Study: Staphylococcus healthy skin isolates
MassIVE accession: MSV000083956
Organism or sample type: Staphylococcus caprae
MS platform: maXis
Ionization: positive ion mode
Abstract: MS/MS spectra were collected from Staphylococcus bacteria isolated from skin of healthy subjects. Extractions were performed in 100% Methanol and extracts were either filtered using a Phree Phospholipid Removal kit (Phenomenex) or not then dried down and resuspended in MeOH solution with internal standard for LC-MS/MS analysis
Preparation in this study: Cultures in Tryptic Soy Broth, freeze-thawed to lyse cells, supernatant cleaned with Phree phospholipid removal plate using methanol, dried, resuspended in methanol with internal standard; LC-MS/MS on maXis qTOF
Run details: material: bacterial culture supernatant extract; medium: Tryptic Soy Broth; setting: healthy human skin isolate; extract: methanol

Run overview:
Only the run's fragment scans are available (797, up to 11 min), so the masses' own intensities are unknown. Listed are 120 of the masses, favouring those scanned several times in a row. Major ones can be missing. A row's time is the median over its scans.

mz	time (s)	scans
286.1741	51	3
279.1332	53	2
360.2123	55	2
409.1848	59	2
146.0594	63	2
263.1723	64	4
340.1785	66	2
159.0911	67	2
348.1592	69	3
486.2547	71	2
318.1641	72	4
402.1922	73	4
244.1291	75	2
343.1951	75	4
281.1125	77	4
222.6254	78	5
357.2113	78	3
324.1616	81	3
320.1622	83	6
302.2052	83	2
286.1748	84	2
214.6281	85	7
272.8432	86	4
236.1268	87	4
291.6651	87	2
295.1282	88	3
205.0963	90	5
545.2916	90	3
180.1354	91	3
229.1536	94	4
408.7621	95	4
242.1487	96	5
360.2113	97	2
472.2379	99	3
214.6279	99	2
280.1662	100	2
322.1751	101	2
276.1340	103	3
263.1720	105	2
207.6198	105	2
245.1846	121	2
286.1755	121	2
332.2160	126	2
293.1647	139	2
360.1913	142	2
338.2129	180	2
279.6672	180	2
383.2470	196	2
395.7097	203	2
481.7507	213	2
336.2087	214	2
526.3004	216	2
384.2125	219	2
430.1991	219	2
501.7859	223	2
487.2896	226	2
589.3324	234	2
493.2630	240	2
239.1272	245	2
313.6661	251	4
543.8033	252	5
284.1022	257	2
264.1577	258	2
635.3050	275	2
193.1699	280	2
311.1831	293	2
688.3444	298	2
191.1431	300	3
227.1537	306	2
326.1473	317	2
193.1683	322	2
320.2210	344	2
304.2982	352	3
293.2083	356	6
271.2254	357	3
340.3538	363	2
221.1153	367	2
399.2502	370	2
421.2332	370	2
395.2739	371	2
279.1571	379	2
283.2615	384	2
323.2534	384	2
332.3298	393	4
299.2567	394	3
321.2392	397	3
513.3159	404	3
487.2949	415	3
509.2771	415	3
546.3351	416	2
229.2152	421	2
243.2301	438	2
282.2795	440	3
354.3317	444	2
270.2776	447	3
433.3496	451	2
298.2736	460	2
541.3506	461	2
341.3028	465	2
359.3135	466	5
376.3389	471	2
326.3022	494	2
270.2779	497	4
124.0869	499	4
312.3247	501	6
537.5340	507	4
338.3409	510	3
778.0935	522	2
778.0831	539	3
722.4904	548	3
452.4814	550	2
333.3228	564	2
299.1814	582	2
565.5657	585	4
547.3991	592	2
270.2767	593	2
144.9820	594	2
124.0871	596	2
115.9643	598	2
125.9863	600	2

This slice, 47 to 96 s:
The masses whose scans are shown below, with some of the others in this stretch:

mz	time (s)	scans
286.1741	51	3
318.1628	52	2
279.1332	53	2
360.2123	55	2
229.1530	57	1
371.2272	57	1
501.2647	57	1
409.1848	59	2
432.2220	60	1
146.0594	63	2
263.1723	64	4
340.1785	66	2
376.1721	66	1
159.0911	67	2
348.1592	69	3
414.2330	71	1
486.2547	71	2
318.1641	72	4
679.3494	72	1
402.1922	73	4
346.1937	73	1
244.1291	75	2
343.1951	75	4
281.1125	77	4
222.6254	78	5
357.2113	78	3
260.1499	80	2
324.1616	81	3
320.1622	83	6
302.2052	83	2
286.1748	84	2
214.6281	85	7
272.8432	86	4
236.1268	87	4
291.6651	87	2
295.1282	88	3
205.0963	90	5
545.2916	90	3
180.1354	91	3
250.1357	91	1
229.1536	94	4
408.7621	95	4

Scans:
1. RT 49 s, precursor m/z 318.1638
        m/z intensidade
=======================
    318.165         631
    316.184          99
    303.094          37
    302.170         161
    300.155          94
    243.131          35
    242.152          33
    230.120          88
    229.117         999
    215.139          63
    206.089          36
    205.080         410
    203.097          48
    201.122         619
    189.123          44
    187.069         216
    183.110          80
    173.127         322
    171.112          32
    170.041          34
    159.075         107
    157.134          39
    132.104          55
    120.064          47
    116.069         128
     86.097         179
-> Ion C13H24N3O6+, likely [M+H]+ of C13H23N3O6; structure open.
Peak formulas, by exact mass:
86.097 = C5H12N+
116.069 = C5H10NO2+
120.064 = C4H10NO3+
159.075 = C6H11N2O3+
173.127 = C8H17N2O2+
187.069 = C7H11N2O4+
189.123 = C8H17N2O3+
201.122 = C9H17N2O3+
205.080 = C7H13N2O5+
215.139 = C10H19N2O3+
229.117 = C10H17N2O4+ (loss of C3H7NO2)
300.155 = C13H22N3O5+ (loss of H2O)
318.165 = C13H24N3O6+ (precursor)

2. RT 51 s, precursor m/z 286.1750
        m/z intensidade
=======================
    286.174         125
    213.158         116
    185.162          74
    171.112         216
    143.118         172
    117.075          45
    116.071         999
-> Ion C13H24N3O4+, likely [M+H]+ of C13H23N3O4; structure open.
Possible structures for C13H23N3O4 [M+H]+ (probability):
5% Ala-Val-Pro, CC(N)C(=O)NC(C(=O)N1CCCC1C(=O)O)C(C)C
5% CC(C)CC(N)C(=O)NCC(=O)N1CCCC1C(=O)O
4% Gly-Leu-Pro, CC(C)CC(NC(=O)CN)C(=O)N1CCCC1C(=O)O
86% not listed
Peak formulas, by exact mass:
116.071 = C5H10NO2+
143.118 = C7H15N2O+
171.112 = C8H15N2O2+
213.158 = C11H21N2O2+ (loss of C2H3NO2)
286.174 = C13H24N3O4+ (precursor)

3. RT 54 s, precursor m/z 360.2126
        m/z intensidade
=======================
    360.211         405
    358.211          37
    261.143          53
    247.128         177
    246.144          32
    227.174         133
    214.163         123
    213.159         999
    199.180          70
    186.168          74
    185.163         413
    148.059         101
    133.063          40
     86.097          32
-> Ion C16H30N3O6+, likely [M+H]+ of C16H29N3O6; structure open.
Possible structures for C16H29N3O6 [M+H]+ (probability):
7% Leu-Val-Glu, CC(C)CC(N)C(=O)NC(C(=O)NC(CCC(=O)O)C(=O)O)C(C)C
5% Val-Leu-Glu, CC(C)CC(NC(=O)C(N)C(C)C)C(=O)NC(CCC(=O)O)C(=O)O
88% not listed
Peak formulas, by exact mass:
148.059 = C5H10NO4+
185.163 = C10H21N2O+
199.180 = C11H23N2O+
213.159 = C11H21N2O2+
227.174 = C12H23N2O2+
247.128 = C10H19N2O5+
261.143 = C11H21N2O5+ (loss of C5H9NO)
360.211 = C16H30N3O6+ (precursor)

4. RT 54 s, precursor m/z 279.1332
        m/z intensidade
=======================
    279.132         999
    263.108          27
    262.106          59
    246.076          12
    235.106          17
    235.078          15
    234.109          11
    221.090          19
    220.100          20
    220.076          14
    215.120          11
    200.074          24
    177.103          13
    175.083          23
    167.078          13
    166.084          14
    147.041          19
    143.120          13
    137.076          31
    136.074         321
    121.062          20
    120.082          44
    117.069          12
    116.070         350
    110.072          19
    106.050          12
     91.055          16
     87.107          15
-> C14H18N2O4, [M+H]+: tyrosyl-proline or an isomer (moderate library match). NC(Cc1ccc(O)cc1)C(=O)N1CCCC1C(=O)O.
Peak formulas, by exact mass:
91.055 = C7H7+
116.070 = C5H10NO2+
117.069 = C9H9+
120.082 = C8H10N+
121.062 = C3H9N2O3+
136.074 = C8H10NO+
147.041 = C4H7N2O4+
166.084 = C9H12NO2+
262.106 = C14H16NO4+ (loss of NH3)
279.132 = C14H19N2O4+ (precursor)

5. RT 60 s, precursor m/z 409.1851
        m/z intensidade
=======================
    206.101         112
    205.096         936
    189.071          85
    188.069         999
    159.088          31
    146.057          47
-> Composition C22H25N4O4+; not identified further.
Peak formulas, by exact mass:
146.057 = C4H8N3O3+
188.069 = C11H10NO2+
205.096 = C11H13N2O2+

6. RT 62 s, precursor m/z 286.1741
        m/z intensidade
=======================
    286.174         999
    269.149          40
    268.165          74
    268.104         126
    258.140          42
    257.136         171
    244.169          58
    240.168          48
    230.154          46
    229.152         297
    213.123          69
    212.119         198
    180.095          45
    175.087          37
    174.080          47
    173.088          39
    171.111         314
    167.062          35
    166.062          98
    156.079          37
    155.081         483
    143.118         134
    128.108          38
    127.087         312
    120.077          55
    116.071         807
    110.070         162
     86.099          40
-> Ion C13H24N3O4+, likely [M+H]+ of C13H23N3O4; structure open.
Possible structures for C13H23N3O4 [M+H]+ (probability):
16% Gly-Leu-Pro, CC(C)CC(NC(=O)CN)C(=O)N1CCCC1C(=O)O
7% Gly-Ile-Pro, CCC(C)C(NC(=O)CN)C(=O)N1CCCC1C(=O)O
77% not listed
Peak formulas, by exact mass:
110.070 = C5H8N3+
116.071 = C5H10NO2+
120.077 = C3H10N3O2+
127.087 = C6H11N2O+
128.108 = C7H14NO+
143.118 = C7H15N2O+
155.081 = C7H11N2O2+
156.079 = C11H10N+
171.111 = C8H15N2O2+
175.087 = C10H11N2O+
229.152 = C11H21N2O3+ (loss of C2H3NO)
240.168 = C12H22N3O2+ (loss of CH2O2)
268.165 = C13H22N3O3+ (loss of H2O)
269.149 = C13H21N2O4+ (loss of NH3)
286.174 = C13H24N3O4+ (precursor)

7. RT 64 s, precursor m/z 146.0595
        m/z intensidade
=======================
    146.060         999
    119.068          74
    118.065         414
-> Composition C9H8NO+; not identified further.
Peak formulas, by exact mass:
118.065 = C8H8N+ (loss of CO)
146.060 = C9H8NO+ (precursor)

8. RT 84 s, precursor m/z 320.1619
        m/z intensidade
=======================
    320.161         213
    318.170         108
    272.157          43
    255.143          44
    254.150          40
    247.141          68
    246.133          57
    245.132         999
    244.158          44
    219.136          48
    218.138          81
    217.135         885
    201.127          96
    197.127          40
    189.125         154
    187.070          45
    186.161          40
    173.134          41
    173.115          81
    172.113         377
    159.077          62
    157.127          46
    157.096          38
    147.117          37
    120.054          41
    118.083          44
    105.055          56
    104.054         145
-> Ion C13H26N3O4S+, likely [M+H]+ of C13H25N3O4S; structure open.
Possible structures for C13H25N3O4S [M+H]+ (probability):
12% Met-Leu-Gly, CSCCC(N)C(=O)NC(CC(C)C)C(=O)NCC(=O)O
11% Met-Ile-Gly, CCC(C)C(NC(=O)C(N)CCSC)C(=O)NCC(=O)O
77% not listed
Peak formulas, by exact mass:
104.054 = C4H10NS+
120.054 = C6H6N3+
159.077 = C6H11N2O3+
172.113 = C12H14N+
187.070 = C7H11N2O4+
189.125 = C8H17N2O3+
245.132 = C11H21N2O2S+ (loss of C2H5NO2)
272.157 = C12H22N3O4+ (loss of CH4S)
320.161 = C13H26N3O4S+ (precursor)

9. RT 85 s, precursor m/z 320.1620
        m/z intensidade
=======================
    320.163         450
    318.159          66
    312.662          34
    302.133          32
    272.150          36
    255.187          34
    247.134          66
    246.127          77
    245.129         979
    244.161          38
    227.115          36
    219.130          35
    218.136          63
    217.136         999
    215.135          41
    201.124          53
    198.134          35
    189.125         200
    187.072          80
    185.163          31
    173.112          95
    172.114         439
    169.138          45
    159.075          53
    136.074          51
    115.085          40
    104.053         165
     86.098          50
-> Ion C13H26N3O4S+, likely [M+H]+ of C13H25N3O4S; structure open.
Possible structures for C13H25N3O4S [M+H]+ (probability):
12% Met-Leu-Gly, CSCCC(N)C(=O)NC(CC(C)C)C(=O)NCC(=O)O
11% Met-Ile-Gly, CCC(C)C(NC(=O)C(N)CCSC)C(=O)NCC(=O)O
77% not listed
Peak formulas, by exact mass:
86.098 = C5H12N+
104.053 = C4H10NS+
115.085 = C5H11N2O+
136.074 = C8H10NO+
159.075 = C6H11N2O3+
173.112 = C8H17N2S+
187.072 = C7H11N2O4+
189.125 = C8H17N2O3+
201.124 = C9H17N2O3+
217.136 = C10H21N2OS+
218.136 = C10H20NO4+
245.129 = C11H21N2O2S+ (loss of C2H5NO2)
246.127 = C10H20N3O2S+ (loss of C3H6O2)

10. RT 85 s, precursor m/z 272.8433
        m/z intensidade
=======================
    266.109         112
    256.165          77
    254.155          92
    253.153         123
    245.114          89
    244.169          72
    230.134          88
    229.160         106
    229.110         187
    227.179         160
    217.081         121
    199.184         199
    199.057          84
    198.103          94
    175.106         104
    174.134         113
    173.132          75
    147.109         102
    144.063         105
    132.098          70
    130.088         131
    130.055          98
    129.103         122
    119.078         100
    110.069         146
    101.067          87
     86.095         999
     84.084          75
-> No annotation.

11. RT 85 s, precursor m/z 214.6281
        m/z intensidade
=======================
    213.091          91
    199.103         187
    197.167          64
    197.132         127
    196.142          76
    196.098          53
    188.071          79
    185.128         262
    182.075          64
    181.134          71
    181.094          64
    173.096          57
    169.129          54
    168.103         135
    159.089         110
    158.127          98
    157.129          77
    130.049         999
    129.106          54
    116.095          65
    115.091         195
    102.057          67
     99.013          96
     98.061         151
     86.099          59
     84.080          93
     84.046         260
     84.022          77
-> No annotation.

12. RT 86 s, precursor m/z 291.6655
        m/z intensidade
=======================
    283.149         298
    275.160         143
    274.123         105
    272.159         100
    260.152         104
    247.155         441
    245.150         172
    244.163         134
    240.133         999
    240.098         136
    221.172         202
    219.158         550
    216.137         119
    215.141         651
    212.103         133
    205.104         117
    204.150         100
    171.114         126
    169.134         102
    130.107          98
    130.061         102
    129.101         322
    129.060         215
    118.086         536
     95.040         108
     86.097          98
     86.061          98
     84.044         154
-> By mass alone: 86.097 C5H12N+, 86.061 C4H8NO+.

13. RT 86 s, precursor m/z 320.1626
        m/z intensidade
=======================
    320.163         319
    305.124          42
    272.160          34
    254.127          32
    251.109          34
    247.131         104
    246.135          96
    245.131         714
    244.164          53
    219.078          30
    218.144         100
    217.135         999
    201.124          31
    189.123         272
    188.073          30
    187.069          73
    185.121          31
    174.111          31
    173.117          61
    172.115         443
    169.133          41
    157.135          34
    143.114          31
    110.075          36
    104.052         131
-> Ion C13H26N3O4S+, likely [M+H]+ of C13H25N3O4S; structure open. Likely class: Carboxylic acids and derivatives.
Possible structures for C13H25N3O4S [M+H]+ (probability):
12% Met-Leu-Gly, CSCCC(N)C(=O)NC(CC(C)C)C(=O)NCC(=O)O
11% Met-Ile-Gly, CCC(C)C(NC(=O)C(N)CCSC)C(=O)NCC(=O)O
77% not listed
Peak formulas, by exact mass:
104.052 = C4H10NS+
169.133 = C9H17N2O+
172.115 = C9H18NS+
187.069 = C7H11N2O4+
189.123 = C8H17N2O3+
244.164 = C11H22N3O3+ (loss of C2H4OS)
245.131 = C11H21N2O2S+ (loss of C2H5NO2)
320.163 = C13H26N3O4S+ (precursor)

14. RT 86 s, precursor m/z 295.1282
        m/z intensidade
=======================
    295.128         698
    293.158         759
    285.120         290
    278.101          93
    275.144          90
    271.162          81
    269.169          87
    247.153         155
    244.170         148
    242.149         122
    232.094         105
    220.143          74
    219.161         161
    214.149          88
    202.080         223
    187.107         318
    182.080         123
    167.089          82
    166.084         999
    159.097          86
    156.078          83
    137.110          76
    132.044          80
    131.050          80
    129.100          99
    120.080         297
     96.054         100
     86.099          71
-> [M+H]+ of C14H18N2O5; best candidate, uncertain: Glutamylphenylalanine, NC(CCC(=O)NC(Cc1ccccc1)C(=O)O)C(=O)O.

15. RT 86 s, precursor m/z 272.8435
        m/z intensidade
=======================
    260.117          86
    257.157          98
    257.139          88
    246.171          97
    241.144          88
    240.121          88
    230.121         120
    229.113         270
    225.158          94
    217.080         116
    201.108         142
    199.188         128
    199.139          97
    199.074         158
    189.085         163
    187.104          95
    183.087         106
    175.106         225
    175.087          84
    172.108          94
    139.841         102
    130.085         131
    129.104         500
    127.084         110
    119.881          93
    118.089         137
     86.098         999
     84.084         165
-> No confident match or formula.

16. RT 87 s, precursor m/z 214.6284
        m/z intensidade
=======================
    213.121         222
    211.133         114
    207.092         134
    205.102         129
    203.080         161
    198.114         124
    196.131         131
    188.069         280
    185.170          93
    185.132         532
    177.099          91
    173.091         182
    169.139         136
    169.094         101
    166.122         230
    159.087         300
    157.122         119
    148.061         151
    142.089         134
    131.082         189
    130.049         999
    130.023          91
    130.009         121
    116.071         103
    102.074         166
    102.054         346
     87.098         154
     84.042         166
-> No annotation.

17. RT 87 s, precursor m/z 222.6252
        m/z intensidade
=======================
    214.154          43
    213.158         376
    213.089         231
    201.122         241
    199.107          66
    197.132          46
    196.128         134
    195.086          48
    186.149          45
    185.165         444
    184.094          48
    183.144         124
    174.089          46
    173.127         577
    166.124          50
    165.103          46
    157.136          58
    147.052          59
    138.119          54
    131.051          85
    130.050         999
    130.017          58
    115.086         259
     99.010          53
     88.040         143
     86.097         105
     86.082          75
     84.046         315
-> Not annotated.

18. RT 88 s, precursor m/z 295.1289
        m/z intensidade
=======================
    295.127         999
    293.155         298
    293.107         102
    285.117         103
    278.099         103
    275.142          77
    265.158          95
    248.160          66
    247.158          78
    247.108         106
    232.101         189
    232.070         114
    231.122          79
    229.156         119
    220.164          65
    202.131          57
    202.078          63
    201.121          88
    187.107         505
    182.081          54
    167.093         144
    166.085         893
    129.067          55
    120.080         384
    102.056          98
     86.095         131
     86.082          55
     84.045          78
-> [M+H]+ of C14H18N2O5; best candidate, uncertain: Glutamylphenylalanine, NC(CCC(=O)NC(Cc1ccccc1)C(=O)O)C(=O)O.
Possible structures for C14H18N2O5 [M+H]+ (probability):
61% Glutamylphenylalanine, NC(CCC(=O)NC(Cc1ccccc1)C(=O)O)C(=O)O
14% 4-amino-4-[(1-carboxy-2-phenylethyl)carbamoyl]butanoic acid, NC(CCC(=O)O)C(=O)NC(Cc1ccccc1)C(=O)O
25% not listed
Peak formulas, by exact mass:
84.045 = C4H6NO+
86.095 = C5H12N+
102.056 = C4H8NO2+
120.080 = C8H10N+
129.067 = C5H9N2O2+
166.085 = C9H12NO2+
167.093 = C6H15O5+
182.081 = C9H12NO3+
187.107 = C8H15N2O3+
247.108 = C13H15N2O3+ (loss of CH4O2)
278.099 = C14H16NO5+ (loss of NH3)
295.127 = C14H19N2O5+ (precursor)

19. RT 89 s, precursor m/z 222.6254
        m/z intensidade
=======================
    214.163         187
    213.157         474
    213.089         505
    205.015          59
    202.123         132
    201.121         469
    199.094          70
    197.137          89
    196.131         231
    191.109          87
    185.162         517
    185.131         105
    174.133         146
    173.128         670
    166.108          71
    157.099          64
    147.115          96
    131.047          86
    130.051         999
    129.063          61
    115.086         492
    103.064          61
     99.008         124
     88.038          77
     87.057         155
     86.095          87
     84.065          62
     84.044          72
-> No confident match or formula.

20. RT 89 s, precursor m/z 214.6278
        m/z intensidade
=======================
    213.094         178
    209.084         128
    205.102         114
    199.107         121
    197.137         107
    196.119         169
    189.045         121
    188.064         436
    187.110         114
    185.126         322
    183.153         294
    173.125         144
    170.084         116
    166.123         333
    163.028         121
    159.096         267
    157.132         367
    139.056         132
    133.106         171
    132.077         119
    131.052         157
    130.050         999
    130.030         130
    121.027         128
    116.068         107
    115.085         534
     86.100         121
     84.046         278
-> No annotation.

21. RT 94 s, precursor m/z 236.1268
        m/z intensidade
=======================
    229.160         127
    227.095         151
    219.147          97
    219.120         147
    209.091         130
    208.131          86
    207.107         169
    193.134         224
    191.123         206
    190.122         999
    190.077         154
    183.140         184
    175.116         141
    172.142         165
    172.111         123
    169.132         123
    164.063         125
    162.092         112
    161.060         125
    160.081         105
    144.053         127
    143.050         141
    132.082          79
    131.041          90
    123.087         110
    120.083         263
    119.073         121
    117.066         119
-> Ion C13H18NO3+, likely [M+H]+ of C13H17NO3; structure open.

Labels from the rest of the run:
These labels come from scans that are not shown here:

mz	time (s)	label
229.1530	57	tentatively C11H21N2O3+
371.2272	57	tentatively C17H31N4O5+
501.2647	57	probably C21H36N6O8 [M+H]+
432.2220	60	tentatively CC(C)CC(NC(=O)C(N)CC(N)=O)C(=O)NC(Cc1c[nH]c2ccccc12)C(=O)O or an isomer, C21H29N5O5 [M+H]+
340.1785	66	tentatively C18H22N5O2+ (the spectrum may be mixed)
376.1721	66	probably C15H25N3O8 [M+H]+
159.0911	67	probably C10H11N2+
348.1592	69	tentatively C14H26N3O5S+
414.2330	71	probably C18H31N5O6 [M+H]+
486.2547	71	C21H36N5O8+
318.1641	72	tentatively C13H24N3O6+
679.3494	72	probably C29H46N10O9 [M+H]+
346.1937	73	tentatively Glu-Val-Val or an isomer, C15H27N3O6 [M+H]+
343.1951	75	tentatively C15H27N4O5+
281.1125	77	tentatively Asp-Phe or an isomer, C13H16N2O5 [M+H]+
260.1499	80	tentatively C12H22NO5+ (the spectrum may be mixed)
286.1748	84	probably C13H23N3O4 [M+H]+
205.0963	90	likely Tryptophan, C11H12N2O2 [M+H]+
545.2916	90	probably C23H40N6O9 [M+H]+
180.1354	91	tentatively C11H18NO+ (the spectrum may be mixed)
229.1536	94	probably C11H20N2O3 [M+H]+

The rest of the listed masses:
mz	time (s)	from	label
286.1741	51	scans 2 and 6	probably C13H23N3O4 [M+H]+
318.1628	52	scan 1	probably C13H23N3O6 [M+H]+
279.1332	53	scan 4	tentatively tyrosyl-proline or an isomer, C14H18N2O4 [M+H]+
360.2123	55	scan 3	probably C16H29N3O6 [M+H]+
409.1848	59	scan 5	C22H25N4O4+
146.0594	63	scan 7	C9H8NO+
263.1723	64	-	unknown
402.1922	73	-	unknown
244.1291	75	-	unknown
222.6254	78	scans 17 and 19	unknown
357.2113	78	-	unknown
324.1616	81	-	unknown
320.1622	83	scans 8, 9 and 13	probably C13H25N3O4S [M+H]+
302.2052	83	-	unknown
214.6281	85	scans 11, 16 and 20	unknown
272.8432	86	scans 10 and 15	unknown
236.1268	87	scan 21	probably C13H17NO3 [M+H]+
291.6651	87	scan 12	unknown
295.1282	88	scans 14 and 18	tentatively Glutamylphenylalanine, C14H18N2O5 [M+H]+
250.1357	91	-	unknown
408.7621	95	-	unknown